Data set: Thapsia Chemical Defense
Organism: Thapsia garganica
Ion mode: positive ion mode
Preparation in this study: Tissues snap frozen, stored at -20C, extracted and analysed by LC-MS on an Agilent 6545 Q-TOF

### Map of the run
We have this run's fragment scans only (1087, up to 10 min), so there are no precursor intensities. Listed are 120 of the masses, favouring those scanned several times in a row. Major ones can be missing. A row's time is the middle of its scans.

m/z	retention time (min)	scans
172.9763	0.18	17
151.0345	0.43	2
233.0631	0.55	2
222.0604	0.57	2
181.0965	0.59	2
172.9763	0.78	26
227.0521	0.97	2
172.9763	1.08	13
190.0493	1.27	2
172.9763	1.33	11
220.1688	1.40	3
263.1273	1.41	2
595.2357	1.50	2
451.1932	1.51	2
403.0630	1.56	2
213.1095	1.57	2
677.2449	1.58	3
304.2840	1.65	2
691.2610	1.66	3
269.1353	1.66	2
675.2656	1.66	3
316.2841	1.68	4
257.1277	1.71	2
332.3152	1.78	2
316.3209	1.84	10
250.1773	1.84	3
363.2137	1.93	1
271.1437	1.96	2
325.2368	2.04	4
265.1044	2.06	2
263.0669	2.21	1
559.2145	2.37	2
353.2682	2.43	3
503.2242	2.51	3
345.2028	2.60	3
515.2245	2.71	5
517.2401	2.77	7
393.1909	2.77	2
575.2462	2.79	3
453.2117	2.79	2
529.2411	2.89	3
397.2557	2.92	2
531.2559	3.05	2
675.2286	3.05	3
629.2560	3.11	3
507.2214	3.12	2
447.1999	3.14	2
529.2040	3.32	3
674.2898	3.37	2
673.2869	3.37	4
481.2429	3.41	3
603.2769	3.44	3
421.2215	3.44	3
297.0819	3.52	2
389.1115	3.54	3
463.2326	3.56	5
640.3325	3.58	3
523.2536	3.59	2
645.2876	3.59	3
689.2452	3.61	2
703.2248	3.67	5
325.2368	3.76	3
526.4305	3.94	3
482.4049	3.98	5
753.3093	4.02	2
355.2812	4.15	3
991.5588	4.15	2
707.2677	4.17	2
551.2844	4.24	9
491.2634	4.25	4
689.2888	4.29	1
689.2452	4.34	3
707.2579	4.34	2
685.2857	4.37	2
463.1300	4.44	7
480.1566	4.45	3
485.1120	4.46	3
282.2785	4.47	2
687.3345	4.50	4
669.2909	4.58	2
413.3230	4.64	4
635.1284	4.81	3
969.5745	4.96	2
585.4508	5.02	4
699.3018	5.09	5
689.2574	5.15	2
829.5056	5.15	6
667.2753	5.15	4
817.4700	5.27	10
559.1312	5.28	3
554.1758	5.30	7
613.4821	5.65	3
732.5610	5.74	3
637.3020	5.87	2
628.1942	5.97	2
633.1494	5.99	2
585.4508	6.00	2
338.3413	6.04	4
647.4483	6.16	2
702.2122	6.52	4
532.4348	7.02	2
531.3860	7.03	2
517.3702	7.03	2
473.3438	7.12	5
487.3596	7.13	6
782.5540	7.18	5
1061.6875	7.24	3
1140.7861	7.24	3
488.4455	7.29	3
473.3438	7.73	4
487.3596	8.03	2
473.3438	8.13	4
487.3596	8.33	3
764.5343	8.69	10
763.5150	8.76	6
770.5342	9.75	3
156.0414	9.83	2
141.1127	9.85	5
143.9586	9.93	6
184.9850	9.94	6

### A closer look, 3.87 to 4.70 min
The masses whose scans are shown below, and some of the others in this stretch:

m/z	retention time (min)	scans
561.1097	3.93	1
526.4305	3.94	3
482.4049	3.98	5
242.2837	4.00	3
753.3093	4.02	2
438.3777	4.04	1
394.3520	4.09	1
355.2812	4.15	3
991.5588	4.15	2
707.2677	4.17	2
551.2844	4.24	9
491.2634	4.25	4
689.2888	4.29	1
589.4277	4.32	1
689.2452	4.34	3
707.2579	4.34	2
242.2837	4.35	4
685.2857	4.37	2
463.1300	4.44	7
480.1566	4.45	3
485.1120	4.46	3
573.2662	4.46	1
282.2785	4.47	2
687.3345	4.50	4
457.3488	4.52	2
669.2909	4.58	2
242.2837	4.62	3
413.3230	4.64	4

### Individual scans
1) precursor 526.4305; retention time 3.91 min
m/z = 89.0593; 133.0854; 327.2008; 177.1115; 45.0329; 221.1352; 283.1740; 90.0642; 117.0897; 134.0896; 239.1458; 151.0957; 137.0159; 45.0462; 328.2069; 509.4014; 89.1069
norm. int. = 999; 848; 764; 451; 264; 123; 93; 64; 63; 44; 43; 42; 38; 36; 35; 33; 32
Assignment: Likely formula C27H56O8 ([M+NH4]+, ion C27H60NO8+). Confidence 0.96. Class: Organooxygen compounds.
Structure candidates for C27H56O8 [M+NH4]+, most likely first: 0.19 CCCCCCCCCCCCCOCCOCCOCCOCCOCCOCCOCCO; 0.10 CCCCCCCCCCCC(C)OCCOCCOCCOCCOCCOCCOCCO (in silico); 0.71 something else
Assigned peaks: m/z 45.0329 C2H5O+; m/z 117.0897 C6H13O2+; m/z 151.0957 C6H15O4+; m/z 283.1740 C12H27O7+; m/z 327.2008 C14H31O8+ (C13H29N lost)

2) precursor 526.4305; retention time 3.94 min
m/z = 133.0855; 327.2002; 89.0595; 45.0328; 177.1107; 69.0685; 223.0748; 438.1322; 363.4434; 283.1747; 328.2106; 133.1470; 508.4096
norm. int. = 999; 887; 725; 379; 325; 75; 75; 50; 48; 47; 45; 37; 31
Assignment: Likely formula C27H56O8 ([M+NH4]+, ion C27H60NO8+). Confidence 0.95. Class: Organooxygen compounds.
Structure candidates for C27H56O8 [M+NH4]+, most likely first: 0.05 CCCCCCCC(CCCCC)OCCOCCOCCOCCOCCOCCOCCO; 0.05 CCCCCCCCCCCC(C)OCCOCCOCCOCCOCCOCCOCCO (in silico); 0.90 something else
Assigned peaks: m/z 45.0328 C2H5O+; m/z 283.1747 C12H27O7+; m/z 327.2002 C14H31O8+ (C13H29N lost)

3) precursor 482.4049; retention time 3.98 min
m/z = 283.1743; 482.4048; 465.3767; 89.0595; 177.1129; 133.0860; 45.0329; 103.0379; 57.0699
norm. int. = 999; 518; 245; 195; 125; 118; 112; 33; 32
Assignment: Likely formula C25H52O7 ([M+NH4]+, ion C25H56NO7+). Confidence 0.93. Class: Organooxygen compounds.
Structure candidates for C25H52O7 [M+NH4]+, most likely first: 0.20 CCCCCCCCCCCCCOCCOCCOCCOCCOCCOCCO; 0.10 CCCCCCCCCCCC(C)OCCOCCOCCOCCOCCOCCO (in silico); 0.70 something else
Assigned peaks: m/z 45.0329 C2H5O+; m/z 283.1743 C12H27O7+ (C13H29N lost); m/z 465.3767 C25H53O7+ (NH3 lost); m/z 482.4048 C25H56NO7+ precursor

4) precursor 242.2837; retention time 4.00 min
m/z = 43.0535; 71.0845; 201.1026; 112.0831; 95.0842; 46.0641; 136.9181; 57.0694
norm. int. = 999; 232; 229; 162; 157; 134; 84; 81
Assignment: The ion is C16H36N+. Confidence 1.00. Class: Organonitrogen compounds.
Assigned peaks: m/z 43.0535 C3H7+ (C13H29N lost); m/z 46.0641 C2H8N+ (C14H28 lost); m/z 57.0694 C4H9+ (C12H27N lost); m/z 71.0845 C5H11+ (C11H25N lost)

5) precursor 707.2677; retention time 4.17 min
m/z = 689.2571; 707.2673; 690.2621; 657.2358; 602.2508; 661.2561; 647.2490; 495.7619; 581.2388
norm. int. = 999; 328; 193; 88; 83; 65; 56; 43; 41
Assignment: Best ion formula, uncertain: C38H43O13+. Confidence 0.71.
Assigned peaks: m/z 581.2388 C32H37O10+ (C6H6O3 lost); m/z 647.2490 C36H39O11+ (C2H4O2 lost); m/z 689.2571 C38H41O12+ (H2O lost); m/z 707.2673 C38H43O13+ precursor

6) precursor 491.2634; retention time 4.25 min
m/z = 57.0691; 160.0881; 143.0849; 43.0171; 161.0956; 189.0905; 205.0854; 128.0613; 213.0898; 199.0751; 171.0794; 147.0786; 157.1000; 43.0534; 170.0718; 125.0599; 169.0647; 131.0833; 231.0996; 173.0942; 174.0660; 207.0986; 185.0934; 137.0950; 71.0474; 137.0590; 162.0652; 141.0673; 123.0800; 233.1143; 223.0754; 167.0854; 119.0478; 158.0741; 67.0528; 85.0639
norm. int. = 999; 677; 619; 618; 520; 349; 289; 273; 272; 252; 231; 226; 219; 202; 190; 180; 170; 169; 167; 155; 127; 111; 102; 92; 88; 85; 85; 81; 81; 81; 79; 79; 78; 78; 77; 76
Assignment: The ion is C27H39O8+. Confidence 0.93.
Assigned peaks: m/z 43.0171 C2H3O+; m/z 43.0534 C3H7+; m/z 57.0691 C4H9+; m/z 85.0639 C5H9O+; m/z 119.0478 C8H7O+; m/z 123.0800 C8H11O+; m/z 125.0599 C7H9O2+; m/z 128.0613 C10H8+•; m/z 137.0590 C8H9O2+; m/z 137.0950 C9H13O+; m/z 143.0849 C11H11+; m/z 157.1000 C12H13+; m/z 160.0881 C11H12O+•; m/z 161.0956 C11H13O+; m/z 167.0854 C13H11+; m/z 169.0647 C12H9O+; m/z 170.0718 C12H10O+•; m/z 171.0794 C12H11O+; m/z 174.0660 C11H10O2+•; m/z 189.0905 C12H13O2+; m/z 199.0751 C13H11O2+; m/z 205.0854 C12H13O3+; m/z 213.0898 C14H13O2+; m/z 223.0754 C15H11O2+; m/z 231.0996 C14H15O3+

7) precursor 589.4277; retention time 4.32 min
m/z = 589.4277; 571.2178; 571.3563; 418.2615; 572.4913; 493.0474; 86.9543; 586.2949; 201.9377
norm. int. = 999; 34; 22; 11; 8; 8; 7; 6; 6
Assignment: Best ion formula, uncertain: C30H62NaO9+. Another ion of the same compound would help confirm this.

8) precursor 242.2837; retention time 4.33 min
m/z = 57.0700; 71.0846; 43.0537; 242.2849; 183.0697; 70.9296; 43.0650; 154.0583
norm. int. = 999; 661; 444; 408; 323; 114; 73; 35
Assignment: The ion is C16H36N+. Confidence 1.00. Class: Organonitrogen compounds.
Assigned peaks: m/z 43.0537 C3H7+ (C13H29N lost); m/z 57.0700 C4H9+ (C12H27N lost); m/z 71.0846 C5H11+ (C11H25N lost); m/z 242.2849 C16H36N+ precursor

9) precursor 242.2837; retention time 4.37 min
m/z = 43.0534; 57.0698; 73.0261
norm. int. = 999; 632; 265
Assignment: The ion is C16H36N+. Confidence 1.00. Class: Organonitrogen compounds.
Assigned peaks: m/z 43.0534 C3H7+ (C13H29N lost); m/z 57.0698 C4H9+ (C12H27N lost)

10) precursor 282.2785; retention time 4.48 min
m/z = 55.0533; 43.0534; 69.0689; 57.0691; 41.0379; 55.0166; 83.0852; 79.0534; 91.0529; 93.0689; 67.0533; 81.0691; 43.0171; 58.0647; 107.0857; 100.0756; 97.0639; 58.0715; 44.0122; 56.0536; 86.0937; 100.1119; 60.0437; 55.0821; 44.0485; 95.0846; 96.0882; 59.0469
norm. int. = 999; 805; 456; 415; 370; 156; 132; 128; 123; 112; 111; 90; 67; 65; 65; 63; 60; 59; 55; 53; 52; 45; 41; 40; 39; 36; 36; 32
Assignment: The ion is C18H36NO+. Confidence 1.00.
Assigned peaks: m/z 41.0379 C3H5+; m/z 43.0171 C2H3O+; m/z 43.0534 C3H7+; m/z 44.0122 CH2NO+; m/z 55.0533 C4H7+; m/z 57.0691 C4H9+; m/z 58.0647 C3H8N+; m/z 60.0437 C2H6NO+; m/z 67.0533 C5H7+; m/z 69.0689 C5H9+; m/z 79.0534 C6H7+; m/z 81.0691 C6H9+; m/z 83.0852 C6H11+ (C12H25NO lost); m/z 91.0529 C7H7+; m/z 93.0689 C7H9+; m/z 97.0639 C6H9O+ (C12H27N lost); m/z 100.0756 C5H10NO+ (C13H26 lost); m/z 100.1119 C6H14N+ (C12H22O lost); m/z 107.0857 C8H11+

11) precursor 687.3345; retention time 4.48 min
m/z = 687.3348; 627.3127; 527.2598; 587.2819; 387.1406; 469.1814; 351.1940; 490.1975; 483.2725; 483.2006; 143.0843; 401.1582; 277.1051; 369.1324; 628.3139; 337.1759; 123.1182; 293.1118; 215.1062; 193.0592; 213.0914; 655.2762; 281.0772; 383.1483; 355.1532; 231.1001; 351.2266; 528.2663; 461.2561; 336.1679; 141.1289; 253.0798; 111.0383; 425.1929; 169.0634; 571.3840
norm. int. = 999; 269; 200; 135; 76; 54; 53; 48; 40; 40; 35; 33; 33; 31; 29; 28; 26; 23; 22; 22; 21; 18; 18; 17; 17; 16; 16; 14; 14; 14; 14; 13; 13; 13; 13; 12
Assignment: Likely formula C35H52O12 ([M+Na]+, ion C35H52NaO12+). Confidence 0.94. Class: Carboxylic acids and derivatives.
Structure candidates for C35H52O12 [M+Na]+, most likely first: 0.22 CC=C(C)C(=O)OC1C(C)=C2C(C1OC(=O)CCCCCCC)C(C)(OC(C)=O)CC(OC(=O)C(C)CC)C1(O)C2OC(=O)C1(C)O; 0.07 CC=C(C)C(=O)OC1C(C)=C2C(C1OC(=O)CCCC(C)CC)C(C)(OC(C)=O)CC(OC(=O)C(C)CC)C1(O)C2OC(=O)C1(C)O; 0.03 CC=C(C)C(=O)OC1C(C)=C2C(C1OC(=O)CCCCC(C)C)C(C)(OC(C)=O)CC(OC(=O)C(C)CC)C1(O)C2OC(=O)C1(C)O; 0.68 something else
Assigned peaks: m/z 143.0843 C11H11+; m/z 169.0634 C12H9O+; m/z 213.0914 C14H13O2+; m/z 215.1062 C14H15O2+; m/z 231.1001 C14H15O3+; m/z 281.0772 C15H14NaO4+; m/z 337.1759 C20H26NaO3+; m/z 351.1940 C23H27O3+; m/z 351.2266 C22H32NaO2+; m/z 355.1532 C21H23O5+; m/z 369.1324 C21H21O6+; m/z 383.1483 C22H23O6+; m/z 401.1582 C22H25O7+; m/z 461.2561 C19H41O12+; m/z 469.1814 C24H30NaO8+; m/z 627.3127 C33H48NaO10+ (C2H4O2 lost); m/z 687.3348 C35H52NaO12+ precursor

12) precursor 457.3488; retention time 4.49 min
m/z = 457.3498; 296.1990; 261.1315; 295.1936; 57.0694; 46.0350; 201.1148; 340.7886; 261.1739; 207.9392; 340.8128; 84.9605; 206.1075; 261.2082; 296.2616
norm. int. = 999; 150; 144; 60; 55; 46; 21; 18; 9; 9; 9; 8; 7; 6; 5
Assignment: The ion is C24H50NaO6+. Another ion of the same compound would help confirm this.

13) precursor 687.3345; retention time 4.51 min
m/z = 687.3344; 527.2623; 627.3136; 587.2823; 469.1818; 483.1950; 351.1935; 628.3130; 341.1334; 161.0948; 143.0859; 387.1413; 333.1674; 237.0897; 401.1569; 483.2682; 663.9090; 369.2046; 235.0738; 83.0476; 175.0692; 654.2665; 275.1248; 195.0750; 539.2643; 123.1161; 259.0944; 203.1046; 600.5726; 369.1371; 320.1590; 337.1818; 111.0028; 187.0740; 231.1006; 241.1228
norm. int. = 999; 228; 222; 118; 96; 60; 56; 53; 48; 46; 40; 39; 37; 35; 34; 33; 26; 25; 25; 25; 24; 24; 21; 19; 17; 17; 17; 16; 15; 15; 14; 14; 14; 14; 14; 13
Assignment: Likely formula C35H52O12 ([M+Na]+, ion C35H52NaO12+). Confidence 0.94. Class: Carboxylic acids and derivatives.
Structure candidates for C35H52O12 [M+Na]+, most likely first: 0.09 CC=C(C)C(=O)OC1C(C)=C2C(C1OC(=O)CCCCCCC)C(C)(OC(C)=O)CC(OC(=O)C(C)CC)C1(O)C2OC(=O)C1(C)O; 0.08 CC=C(C)C(=O)OC1C(C)=C2C(C1OC(=O)CCCCC(C)CC)C(C)(OC(C)=O)CC(OC(=O)CCC)C1(O)C2OC(=O)C1(C)O (in silico); 0.05 CC=C(C)C(=O)OC1C(C)=C2C(C1OC(=O)CCCC(C)CC)C(C)(OC(C)=O)CC(OC(=O)C(C)CC)C1(O)C2OC(=O)C1(C)O; 0.78 something else
Assigned peaks: m/z 123.1161 C9H15+; m/z 143.0859 C11H11+; m/z 161.0948 C11H13O+; m/z 187.0740 C12H11O2+; m/z 203.1046 C11H16NaO2+; m/z 231.1006 C14H15O3+; m/z 235.0738 C16H11O2+; m/z 237.0897 C16H13O2+; m/z 241.1228 C16H17O2+; m/z 275.1248 C14H20NaO4+; m/z 341.1334 C18H22NaO5+; m/z 369.2046 C23H29O4+; m/z 469.1818 C24H30NaO8+; m/z 483.1950 C25H32NaO8+; m/z 483.2682 C27H40NaO6+; m/z 687.3344 C35H52NaO12+ precursor

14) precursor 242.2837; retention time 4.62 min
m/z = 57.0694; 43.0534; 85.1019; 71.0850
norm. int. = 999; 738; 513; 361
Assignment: The ion is C16H36N+. Confidence 1.00. Class: Organonitrogen compounds.
Assigned peaks: m/z 43.0534 C3H7+ (C13H29N lost); m/z 57.0694 C4H9+ (C12H27N lost); m/z 71.0850 C5H11+ (C11H25N lost)

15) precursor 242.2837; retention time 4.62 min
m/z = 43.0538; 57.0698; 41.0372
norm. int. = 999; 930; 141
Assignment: The ion is C16H36N+. Confidence 1.00. Class: Organonitrogen compounds.
Assigned peaks: m/z 43.0538 C3H7+ (C13H29N lost); m/z 57.0698 C4H9+ (C12H27N lost)

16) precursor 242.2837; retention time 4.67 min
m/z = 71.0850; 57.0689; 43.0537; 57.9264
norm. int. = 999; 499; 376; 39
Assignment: The ion is C16H36N+. Confidence 1.00. Class: Organonitrogen compounds.
Assigned peaks: m/z 43.0537 C3H7+ (C13H29N lost); m/z 57.0689 C4H9+ (C12H27N lost); m/z 71.0850 C5H11+ (C11H25N lost)

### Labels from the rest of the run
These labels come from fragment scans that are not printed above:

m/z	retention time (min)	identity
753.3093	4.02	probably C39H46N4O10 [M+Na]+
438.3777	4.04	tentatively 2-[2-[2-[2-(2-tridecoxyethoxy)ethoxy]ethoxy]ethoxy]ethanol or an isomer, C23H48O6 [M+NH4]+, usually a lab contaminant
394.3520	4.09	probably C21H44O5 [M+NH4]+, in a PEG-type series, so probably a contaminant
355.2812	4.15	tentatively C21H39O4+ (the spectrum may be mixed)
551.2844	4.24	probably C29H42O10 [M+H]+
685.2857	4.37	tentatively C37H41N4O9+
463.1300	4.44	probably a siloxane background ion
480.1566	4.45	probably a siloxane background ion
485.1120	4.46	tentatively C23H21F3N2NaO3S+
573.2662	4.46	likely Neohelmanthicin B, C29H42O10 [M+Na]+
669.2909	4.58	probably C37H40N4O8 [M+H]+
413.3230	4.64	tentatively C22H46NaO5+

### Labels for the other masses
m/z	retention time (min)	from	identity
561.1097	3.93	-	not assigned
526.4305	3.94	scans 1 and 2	probably C27H56O8 [M+NH4]+, in a PEG-type series, so probably a contaminant
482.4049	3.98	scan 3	probably C25H52O7 [M+NH4]+, in a PEG-type series, so probably a contaminant
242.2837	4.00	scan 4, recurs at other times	C16H36N+ (perhaps background, or a peak's tail)
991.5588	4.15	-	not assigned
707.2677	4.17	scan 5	tentatively C38H43O13+
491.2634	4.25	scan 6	C27H39O8+
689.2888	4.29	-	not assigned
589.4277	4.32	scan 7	tentatively C30H62NaO9+
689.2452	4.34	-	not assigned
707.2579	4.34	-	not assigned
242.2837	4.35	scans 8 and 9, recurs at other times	C16H36N+ (perhaps background, or a peak's tail)
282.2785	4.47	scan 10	C18H36NO+
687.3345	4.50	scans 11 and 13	probably C35H52O12 [M+Na]+
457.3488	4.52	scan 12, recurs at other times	probably C24H50NaO6+ (perhaps background, or a peak's tail)
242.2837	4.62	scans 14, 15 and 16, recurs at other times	C16H36N+ (perhaps background, or a peak's tail)